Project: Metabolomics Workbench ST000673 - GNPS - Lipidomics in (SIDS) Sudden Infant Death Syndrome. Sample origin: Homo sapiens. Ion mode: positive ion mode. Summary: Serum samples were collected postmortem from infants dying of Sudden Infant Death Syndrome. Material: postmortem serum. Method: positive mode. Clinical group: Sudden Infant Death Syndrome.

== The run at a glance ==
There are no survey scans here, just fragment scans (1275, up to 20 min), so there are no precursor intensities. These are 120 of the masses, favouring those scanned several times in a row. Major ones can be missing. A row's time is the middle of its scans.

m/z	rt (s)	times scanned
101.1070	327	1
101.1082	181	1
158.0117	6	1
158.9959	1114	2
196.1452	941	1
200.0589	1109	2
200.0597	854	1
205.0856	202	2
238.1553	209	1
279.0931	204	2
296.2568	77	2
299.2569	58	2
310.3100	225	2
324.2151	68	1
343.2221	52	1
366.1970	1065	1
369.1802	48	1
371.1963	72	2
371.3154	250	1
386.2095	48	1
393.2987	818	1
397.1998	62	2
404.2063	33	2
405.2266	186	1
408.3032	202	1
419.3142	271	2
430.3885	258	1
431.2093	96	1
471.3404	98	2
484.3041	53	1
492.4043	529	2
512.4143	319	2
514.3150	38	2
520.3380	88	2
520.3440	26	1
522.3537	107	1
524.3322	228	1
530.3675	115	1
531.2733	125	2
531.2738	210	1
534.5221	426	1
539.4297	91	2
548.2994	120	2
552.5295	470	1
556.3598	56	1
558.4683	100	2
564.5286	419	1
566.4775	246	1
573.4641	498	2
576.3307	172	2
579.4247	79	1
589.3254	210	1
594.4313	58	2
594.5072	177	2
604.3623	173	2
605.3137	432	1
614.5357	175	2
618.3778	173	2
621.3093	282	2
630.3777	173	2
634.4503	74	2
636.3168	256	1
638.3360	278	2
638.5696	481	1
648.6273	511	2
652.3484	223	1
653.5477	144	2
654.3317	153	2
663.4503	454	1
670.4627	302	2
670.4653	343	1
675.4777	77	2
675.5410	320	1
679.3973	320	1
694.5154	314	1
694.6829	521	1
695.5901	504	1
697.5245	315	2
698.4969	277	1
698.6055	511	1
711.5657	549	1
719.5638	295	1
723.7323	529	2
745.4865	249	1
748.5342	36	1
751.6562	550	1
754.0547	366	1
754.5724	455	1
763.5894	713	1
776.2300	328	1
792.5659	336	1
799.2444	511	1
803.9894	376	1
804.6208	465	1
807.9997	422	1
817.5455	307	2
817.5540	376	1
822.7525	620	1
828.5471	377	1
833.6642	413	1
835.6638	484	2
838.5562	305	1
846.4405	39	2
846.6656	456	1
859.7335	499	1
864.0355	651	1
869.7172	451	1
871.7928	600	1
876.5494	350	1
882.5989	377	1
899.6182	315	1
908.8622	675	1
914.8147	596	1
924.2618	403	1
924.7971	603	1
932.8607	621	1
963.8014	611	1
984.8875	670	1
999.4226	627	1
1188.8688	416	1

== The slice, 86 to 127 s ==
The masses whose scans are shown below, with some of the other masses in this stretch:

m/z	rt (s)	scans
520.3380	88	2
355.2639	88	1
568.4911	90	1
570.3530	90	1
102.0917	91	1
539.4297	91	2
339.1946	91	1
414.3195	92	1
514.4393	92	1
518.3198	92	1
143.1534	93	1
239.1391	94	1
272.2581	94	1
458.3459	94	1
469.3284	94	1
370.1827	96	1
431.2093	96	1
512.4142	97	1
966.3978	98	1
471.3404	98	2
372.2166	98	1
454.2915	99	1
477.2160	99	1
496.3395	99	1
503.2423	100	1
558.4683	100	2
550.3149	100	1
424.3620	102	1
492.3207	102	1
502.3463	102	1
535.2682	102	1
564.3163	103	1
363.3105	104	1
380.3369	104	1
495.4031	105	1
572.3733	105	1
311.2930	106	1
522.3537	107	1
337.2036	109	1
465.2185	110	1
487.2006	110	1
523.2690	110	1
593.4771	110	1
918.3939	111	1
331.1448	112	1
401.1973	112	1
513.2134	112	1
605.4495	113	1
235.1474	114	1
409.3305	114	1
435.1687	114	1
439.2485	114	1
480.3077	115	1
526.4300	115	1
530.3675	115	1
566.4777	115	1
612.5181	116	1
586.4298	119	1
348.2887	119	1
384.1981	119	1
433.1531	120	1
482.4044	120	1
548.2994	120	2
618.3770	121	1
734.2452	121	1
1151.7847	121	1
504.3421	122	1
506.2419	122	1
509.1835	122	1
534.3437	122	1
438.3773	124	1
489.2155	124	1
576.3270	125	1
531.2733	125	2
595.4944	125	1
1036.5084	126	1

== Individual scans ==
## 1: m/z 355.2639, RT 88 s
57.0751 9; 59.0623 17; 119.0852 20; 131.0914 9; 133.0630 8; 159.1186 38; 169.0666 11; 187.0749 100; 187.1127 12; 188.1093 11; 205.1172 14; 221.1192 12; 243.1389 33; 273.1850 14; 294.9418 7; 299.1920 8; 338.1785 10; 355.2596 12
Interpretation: Ion formula probably C24H35O2+. The call may need more than this one scan.
Annotated peaks: 119.0852 = C9H11+; 187.0749 = C12H11O2+; 187.1127 = C13H15O+; 243.1389 = C16H19O2+; 273.1850 = C18H25O2+ (loss of C6H10); 355.2596 = precursor

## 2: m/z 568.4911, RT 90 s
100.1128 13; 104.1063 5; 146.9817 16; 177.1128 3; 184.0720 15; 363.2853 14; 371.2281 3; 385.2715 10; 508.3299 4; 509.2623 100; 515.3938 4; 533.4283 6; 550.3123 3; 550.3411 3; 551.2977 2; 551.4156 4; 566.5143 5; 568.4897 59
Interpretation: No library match. No formula scored well. By mass alone: 104.1063 C5H14NO+, 100.1128 C6H14N+.

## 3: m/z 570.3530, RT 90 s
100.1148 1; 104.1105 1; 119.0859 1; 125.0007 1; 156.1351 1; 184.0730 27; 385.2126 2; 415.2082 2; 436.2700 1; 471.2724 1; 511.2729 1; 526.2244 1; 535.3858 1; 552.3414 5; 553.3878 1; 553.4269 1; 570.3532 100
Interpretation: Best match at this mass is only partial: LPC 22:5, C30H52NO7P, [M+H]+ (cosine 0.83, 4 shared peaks). Tentative formulas, best first: C30H53NO7P+, score 0.75; C32H48N3O6+, score 0.23. If right, neutral C30H52NO7P, [M+H]+. Under C30H53NO7P+: assigned product ions: 552.3414 C30H51NO6P+, 385.2126 C20H34O5P+, 184.0730 C5H15NO4P+. Losses from the precursor: H2O to 552.3414.

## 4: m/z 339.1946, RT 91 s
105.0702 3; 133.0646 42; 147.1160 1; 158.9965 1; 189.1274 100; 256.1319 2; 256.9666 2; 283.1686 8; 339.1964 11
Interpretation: The ion is C22H27O3+.
Annotated peaks: 133.0646 = C9H9O+; 189.1274 = C13H17O+; 283.1686 = C19H23O2+ (loss of C3H4O); 339.1964 = precursor

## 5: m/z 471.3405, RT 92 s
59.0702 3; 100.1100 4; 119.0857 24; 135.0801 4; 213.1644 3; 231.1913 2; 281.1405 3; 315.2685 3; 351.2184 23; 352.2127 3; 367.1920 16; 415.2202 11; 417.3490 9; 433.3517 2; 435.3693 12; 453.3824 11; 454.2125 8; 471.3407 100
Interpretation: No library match. No formula scored well. By mass alone: 119.0857 C9H11+.

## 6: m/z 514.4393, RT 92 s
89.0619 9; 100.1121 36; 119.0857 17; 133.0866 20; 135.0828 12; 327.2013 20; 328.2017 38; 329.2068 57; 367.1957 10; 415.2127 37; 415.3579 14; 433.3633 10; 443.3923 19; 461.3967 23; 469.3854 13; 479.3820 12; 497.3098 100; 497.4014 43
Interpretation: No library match. No formula scored well. By mass alone: 133.0866 C6H13O3+, 119.0857 C9H11+, 100.1121 C6H14N+. Often a marker: 133.0866 (polyethylene glycol unit); isomers are possible.

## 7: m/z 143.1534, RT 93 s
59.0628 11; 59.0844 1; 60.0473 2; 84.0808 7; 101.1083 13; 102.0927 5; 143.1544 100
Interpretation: Likely formula C8H18N2 ([M+H]+, ion C8H19N2+). Likely class: Organonitrogen compounds.
Annotated peaks: 59.0844 = C4H11+ (loss of C4H8N2); 84.0808 = C5H10N+ (loss of C3H9N); 101.1083 = C5H13N2+ (loss of C3H6); 143.1544 = precursor
Ranked candidates for C8H18N2 [M+H]+: 0.06 N,N'-di(propan-2-yl)ethene-1,2-diamine, CC(C)NC=CNC(C)C; 0.06 N,N'-di(propan-2-yl)ethanimidamide, CC(=NC(C)C)NC(C)C; 0.88 none of these

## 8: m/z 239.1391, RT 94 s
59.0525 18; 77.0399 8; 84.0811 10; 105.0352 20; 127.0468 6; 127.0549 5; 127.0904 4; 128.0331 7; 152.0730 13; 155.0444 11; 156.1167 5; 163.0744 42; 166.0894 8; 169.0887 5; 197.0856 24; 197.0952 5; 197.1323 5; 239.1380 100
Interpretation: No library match. No formula scored well. By mass alone: 84.0811 C5H10N+. Often a marker: 84.0811 (lysine or pipecolate immonium); isomers are possible.

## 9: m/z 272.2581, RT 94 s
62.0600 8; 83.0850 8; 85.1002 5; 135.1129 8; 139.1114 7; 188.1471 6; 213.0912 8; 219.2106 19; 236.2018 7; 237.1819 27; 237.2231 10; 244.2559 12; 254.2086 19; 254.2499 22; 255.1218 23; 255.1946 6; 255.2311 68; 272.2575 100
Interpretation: Likely formula C16H33NO2 ([M+H]+, ion C16H34NO2+).

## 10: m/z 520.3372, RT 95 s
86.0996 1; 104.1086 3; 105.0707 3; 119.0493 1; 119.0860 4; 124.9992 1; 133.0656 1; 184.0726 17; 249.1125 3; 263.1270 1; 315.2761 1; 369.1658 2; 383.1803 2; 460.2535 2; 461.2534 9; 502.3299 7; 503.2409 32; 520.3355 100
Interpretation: The ion is C26H51NO7P+.

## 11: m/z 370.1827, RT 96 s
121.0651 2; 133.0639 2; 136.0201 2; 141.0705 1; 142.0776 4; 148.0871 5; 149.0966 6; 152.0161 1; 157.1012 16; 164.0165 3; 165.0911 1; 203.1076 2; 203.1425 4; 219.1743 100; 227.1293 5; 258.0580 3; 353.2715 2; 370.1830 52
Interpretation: The ion is C22H28NO2S+. Likely class: Benzothiazoles.
Annotated peaks: 149.0966 = C10H13O+; 157.1012 = C12H13+; 203.1425 = C14H19O+; 219.1743 = C15H23O+; 370.1830 = precursor

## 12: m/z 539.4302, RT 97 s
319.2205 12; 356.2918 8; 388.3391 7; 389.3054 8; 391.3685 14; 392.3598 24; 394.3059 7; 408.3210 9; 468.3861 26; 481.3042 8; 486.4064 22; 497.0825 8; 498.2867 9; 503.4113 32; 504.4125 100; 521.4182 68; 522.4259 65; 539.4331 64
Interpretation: Ion formula probably C32H59O6+. This scan alone may not settle the call.
Annotated peaks: 486.4064 = C32H54O3+•; 503.4113 = C32H55O4+ (loss of 2 H2O); 521.4182 = C32H57O5+ (loss of H2O); 522.4259 = C32H58O5+•; 539.4331 = precursor

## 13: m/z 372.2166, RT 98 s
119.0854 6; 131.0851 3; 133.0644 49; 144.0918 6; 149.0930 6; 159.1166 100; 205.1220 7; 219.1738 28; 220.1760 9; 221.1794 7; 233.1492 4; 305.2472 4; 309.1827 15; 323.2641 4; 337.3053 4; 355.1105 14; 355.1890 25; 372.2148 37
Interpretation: Likely formula C22H26O4 ([M+NH4]+, ion C22H30NO4+).
Annotated peaks: 119.0854 = C9H11+; 133.0644 = C9H9O+; 159.1166 = C12H15+; 205.1220 = C13H17O2+; 219.1738 = C15H23O+; 309.1827 = C21H25O2+ (loss of CH5NO2); 355.1890 = C22H27O4+ (loss of NH3); 372.2148 = precursor

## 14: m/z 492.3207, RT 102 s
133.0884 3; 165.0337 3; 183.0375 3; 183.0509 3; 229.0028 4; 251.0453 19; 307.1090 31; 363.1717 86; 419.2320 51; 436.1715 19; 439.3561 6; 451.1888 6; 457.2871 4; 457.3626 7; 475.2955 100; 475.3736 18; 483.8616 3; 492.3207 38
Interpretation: [M+NH4]+ of C28H43O4P, probably bis(2,4-ditert-butylphenyl) hydrogen phosphate, CC(C)(C)c1ccc(OP(=O)(O)Oc2ccc(C(C)(C)C)cc2C(C)(C)C)c(C(C)(C)C)c1. Likely class: Organic phosphoric acids and derivatives.
Annotated peaks: 251.0453 = C12H12O4P+; 307.1090 = C16H20O4P+; 363.1717 = C20H28O4P+; 419.2320 = C24H36O4P+ (loss of C4H11N); 475.2955 = C28H44O4P+ (loss of NH3); 492.3207 = precursor
Ranked candidates for C28H43O4P [M+NH4]+: 0.71 bis(2,4-ditert-butylphenyl) hydrogen phosphate, CC(C)(C)c1ccc(OP(=O)(O)Oc2ccc(C(C)(C)C)cc2C(C)(C)C)c(C(C)(C)C)c1; 0.29 none of these

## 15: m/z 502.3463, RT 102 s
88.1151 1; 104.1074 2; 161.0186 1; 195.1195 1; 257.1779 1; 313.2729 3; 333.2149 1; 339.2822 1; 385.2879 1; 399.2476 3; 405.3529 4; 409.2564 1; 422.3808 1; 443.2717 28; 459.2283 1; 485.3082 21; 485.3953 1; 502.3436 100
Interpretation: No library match. No formula scored well. Losses from the precursor: C3H9N to 443.2717. By mass alone: 104.1074 C5H14NO+.

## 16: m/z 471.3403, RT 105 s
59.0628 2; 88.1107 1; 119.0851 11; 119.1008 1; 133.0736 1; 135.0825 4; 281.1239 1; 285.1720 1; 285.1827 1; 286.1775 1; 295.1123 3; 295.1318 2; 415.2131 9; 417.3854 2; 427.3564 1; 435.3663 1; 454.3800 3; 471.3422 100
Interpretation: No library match. No formula scored well. Losses from the precursor: HCl to 435.3663. By mass alone: 119.0851 C9H11+.

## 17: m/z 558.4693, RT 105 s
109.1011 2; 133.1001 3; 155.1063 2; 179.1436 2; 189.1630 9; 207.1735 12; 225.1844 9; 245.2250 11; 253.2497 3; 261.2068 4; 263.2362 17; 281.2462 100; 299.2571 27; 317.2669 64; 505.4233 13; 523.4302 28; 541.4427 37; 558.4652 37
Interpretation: Ion formula probably C32H64NO6+.
Annotated peaks: 189.1630 = C14H21+; 207.1735 = C14H23O+; 225.1844 = C14H25O2+; 245.2250 = C18H29+; 263.2362 = C18H31O+; 281.2462 = C18H33O2+; 299.2571 = C18H35O3+; 317.2669 = C18H37O4+; 505.4233 = C32H57O4+ (loss of 2 H2O + NH3); 541.4427 = C32H61O6+ (loss of NH3)

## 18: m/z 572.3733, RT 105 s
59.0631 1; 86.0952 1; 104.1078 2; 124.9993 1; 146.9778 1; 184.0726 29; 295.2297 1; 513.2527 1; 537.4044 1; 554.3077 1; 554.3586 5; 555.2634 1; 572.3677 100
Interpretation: Tentatively the lipid LPC 22:4 (C30H54NO7P, [M+H]+).
Annotated peaks: 104.1078 = C5H14NO+; 184.0726 = C5H15NO4P+; 554.3586 = C30H53NO6P+ (loss of H2O); 572.3677 = precursor

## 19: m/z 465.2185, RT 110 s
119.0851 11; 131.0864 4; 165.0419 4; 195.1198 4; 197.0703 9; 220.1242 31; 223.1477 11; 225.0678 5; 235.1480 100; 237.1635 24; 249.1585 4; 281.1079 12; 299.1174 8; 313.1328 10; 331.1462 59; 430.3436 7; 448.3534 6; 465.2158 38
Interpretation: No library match. Tentative formulas, best first: C27H33N2O3S+, score 0.13. By mass alone: 119.0851 C9H11+.

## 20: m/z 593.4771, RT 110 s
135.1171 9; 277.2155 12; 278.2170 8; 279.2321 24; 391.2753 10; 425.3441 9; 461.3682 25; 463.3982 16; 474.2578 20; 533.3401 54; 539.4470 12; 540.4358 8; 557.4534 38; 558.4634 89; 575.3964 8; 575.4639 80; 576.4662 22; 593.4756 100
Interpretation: The ion is C36H65O6+.
Annotated peaks: 135.1171 = C10H15+; 277.2155 = C18H29O2+; 279.2321 = C18H31O2+; 463.3982 = C26H55O6+; 539.4470 = C36H59O3+ (loss of 3 H2O); 557.4534 = C36H61O4+ (loss of 2 H2O); 558.4634 = C36H62O4+•; 575.4639 = C36H63O5+ (loss of H2O); 593.4756 = precursor

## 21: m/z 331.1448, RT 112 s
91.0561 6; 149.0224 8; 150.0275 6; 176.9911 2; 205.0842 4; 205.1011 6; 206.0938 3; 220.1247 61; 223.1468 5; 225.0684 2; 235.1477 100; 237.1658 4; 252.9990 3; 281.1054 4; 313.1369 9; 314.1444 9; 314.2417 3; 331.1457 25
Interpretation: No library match. Tentative formulas, best first: C18H20FN2O3+, score 0.66. If right, neutral C18H19FN2O3, [M+H]+. Under C18H20FN2O3+: assigned ions: 313.1369 C18H18FN2O2+, 235.1477 C15H20FO+, 223.1468 C17H19+, 149.0224 C8H5O3+, 91.0561 C4H8FO+.

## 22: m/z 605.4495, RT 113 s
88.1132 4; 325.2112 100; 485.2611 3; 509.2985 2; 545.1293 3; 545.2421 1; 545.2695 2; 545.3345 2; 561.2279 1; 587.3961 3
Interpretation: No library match. Tentative formulas, best first: C35H61N2O6+, score 0.10.

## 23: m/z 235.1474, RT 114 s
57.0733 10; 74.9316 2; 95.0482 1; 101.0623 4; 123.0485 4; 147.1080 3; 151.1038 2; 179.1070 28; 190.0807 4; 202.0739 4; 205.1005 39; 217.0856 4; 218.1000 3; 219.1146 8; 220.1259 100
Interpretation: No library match. Tentative formulas, best first: C18H19+, score 0.92.

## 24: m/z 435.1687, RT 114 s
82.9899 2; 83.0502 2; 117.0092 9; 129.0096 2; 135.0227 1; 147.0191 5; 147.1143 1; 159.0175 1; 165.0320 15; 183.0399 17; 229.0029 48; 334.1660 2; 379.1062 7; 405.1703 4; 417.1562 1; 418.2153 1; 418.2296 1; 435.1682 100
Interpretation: Likely formula C19H32O7P2 ([M+H]+, ion C19H33O7P2+). Likely class: Benzene and substituted derivatives.
Annotated peaks: 83.0502 = C5H7O+; 165.0320 = C5H10O4P+; 229.0029 = C5H11O6P2+; 379.1062 = C15H25O7P2+ (loss of C4H8); 435.1682 = precursor
Ranked candidates for C19H32O7P2 [M+H]+: 0.20 CC(C)(C)c1ccc(OP2OCC(CO)(COP(O)O)CO2)c(C(C)(C)C)c1 (in silico); 0.80 none of these

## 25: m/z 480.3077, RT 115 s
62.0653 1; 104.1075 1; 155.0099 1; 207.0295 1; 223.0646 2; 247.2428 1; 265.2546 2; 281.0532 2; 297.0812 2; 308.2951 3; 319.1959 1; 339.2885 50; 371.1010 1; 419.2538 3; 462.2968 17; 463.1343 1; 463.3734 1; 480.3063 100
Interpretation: Fragments are those of a lysophosphatidylethanolamine. Mass fits LPE 18:1, C23H46NO7P, as [M+H]+. Double-bond position and branching are not determined.
Annotated peaks: 308.2951 = C20H38NO+; 339.2885 = C21H39O3+; 419.2538 = C21H40O6P+ (loss of C2H7NO); 462.2968 = C23H45NO6P+ (loss of H2O); 480.3063 = precursor

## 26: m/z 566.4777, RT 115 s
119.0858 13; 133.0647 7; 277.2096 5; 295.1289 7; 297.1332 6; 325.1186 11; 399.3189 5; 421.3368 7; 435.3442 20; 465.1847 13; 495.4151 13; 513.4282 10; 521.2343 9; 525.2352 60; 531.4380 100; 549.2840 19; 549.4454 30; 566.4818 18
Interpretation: Ion formula probably C34H64NO5+.

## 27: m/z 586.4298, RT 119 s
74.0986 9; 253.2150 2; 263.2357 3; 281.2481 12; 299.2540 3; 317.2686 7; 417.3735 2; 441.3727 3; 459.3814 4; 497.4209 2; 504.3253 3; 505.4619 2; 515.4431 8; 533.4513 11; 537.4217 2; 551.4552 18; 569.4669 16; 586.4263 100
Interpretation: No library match. No formula scored well.

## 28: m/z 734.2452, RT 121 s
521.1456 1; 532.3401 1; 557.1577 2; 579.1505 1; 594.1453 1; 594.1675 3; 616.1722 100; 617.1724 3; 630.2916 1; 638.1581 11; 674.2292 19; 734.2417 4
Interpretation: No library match. Tentative formulas, best first: C35H44NO14S+, score 0.10. Losses from the precursor: C2H4O2 to 674.2292.

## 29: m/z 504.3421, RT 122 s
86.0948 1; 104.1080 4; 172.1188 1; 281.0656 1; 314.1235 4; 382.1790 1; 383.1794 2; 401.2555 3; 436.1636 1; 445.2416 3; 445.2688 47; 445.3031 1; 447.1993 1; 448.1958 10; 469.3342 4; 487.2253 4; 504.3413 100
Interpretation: Ion formula probably C24H52NNaO6P+. Likely class: Glycerophospholipids.
Annotated peaks: 104.1080 = C5H14NO+; 445.2688 = C21H43NaO6P+ (loss of C3H9N); 504.3413 = precursor

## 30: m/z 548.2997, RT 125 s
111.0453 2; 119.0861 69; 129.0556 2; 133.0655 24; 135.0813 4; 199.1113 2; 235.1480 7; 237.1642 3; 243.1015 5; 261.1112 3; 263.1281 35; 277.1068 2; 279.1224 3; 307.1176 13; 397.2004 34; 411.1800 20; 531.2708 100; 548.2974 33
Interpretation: Likely formula C33H38O6 ([M+NH4]+, ion C33H42NO6+).
Annotated peaks: 119.0861 = C9H11+; 133.0655 = C9H9O+; 135.0813 = C9H11O+; 235.1480 = C18H19+; 243.1015 = C15H15O3+; 263.1281 = C15H19O4+; 307.1176 = C16H19O6+; 397.2004 = C24H29O5+; 411.1800 = C24H27O6+; 531.2708 = C33H39O6+ (loss of NH3); 548.2974 = precursor

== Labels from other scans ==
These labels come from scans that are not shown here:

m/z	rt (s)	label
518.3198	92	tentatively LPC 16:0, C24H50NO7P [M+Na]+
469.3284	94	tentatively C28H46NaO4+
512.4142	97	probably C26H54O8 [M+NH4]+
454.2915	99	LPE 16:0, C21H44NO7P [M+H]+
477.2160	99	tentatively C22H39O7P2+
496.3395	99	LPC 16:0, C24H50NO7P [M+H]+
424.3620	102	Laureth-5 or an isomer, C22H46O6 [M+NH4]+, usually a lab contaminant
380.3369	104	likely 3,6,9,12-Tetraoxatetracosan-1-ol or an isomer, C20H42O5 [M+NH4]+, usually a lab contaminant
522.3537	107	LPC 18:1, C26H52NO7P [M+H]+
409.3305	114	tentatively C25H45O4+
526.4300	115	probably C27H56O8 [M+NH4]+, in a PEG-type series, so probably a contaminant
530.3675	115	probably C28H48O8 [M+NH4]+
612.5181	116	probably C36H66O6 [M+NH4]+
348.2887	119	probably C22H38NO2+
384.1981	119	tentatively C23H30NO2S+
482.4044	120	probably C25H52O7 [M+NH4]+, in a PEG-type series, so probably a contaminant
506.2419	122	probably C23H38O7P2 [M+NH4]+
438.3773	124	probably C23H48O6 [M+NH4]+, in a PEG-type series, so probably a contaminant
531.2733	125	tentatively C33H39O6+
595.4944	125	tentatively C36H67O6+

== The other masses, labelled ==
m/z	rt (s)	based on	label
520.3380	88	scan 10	probably C26H51NO7P+
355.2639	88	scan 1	tentatively C24H35O2+
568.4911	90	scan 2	no label
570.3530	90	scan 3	no label
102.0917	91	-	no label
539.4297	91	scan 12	tentatively C32H59O6+
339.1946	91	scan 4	C22H27O3+
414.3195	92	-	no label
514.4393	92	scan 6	no label
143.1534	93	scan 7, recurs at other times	probably C8H18N2 [M+H]+ (perhaps background, or a peak's tail)
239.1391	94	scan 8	no label
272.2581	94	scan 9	probably C16H33NO2 [M+H]+
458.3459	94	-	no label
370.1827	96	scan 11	C22H28NO2S+
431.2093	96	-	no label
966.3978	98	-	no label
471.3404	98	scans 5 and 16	no label
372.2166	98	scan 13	probably C22H26O4 [M+NH4]+
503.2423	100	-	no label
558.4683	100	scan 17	tentatively C32H64NO6+
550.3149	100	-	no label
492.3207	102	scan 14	likely bis(2,4-ditert-butylphenyl) hydrogen phosphate, C28H43O4P [M+NH4]+, usually a lab contaminant
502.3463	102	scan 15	no label
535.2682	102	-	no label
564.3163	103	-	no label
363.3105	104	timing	probably [M+H]+ of the molecule that gives 380.3369 (likely 3,6,9,12-Tetraoxatetracosan-1-ol or an isomer), usually a lab contaminant
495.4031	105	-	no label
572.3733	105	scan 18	tentatively LPC 22:4, C30H54NO7P [M+H]+
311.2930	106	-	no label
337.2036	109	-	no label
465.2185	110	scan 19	no label
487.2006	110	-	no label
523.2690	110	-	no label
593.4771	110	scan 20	C36H65O6+
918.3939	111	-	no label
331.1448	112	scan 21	no label
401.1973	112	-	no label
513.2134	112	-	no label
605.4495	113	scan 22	no label
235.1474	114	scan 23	no label
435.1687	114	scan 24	probably C19H32O7P2 [M+H]+
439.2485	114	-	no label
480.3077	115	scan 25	LPE 18:1, C23H46NO7P [M+H]+
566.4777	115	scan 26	tentatively C34H64NO5+
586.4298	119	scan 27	no label
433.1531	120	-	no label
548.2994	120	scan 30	probably C33H38O6 [M+NH4]+
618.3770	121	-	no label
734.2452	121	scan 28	no label
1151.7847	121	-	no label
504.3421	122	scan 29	tentatively C24H52NNaO6P+
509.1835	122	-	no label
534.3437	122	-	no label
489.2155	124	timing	probably [M+H]+ of the molecule that gives 506.2419 (C23H38O7P2)
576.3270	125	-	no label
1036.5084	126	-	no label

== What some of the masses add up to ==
- At 104 s, 2 masses probably come from one molecule, likely 3,6,9,12-Tetraoxatetracosan-1-ol or an isomer (C20H42O5), usually a lab contaminant: 380.3369 [M+NH4]+ and 363.3105 [M+H]+.
- At 122 s, 2 masses probably come from one molecule, C23H38O7P2: 506.2419 [M+NH4]+ and 489.2155 [M+H]+.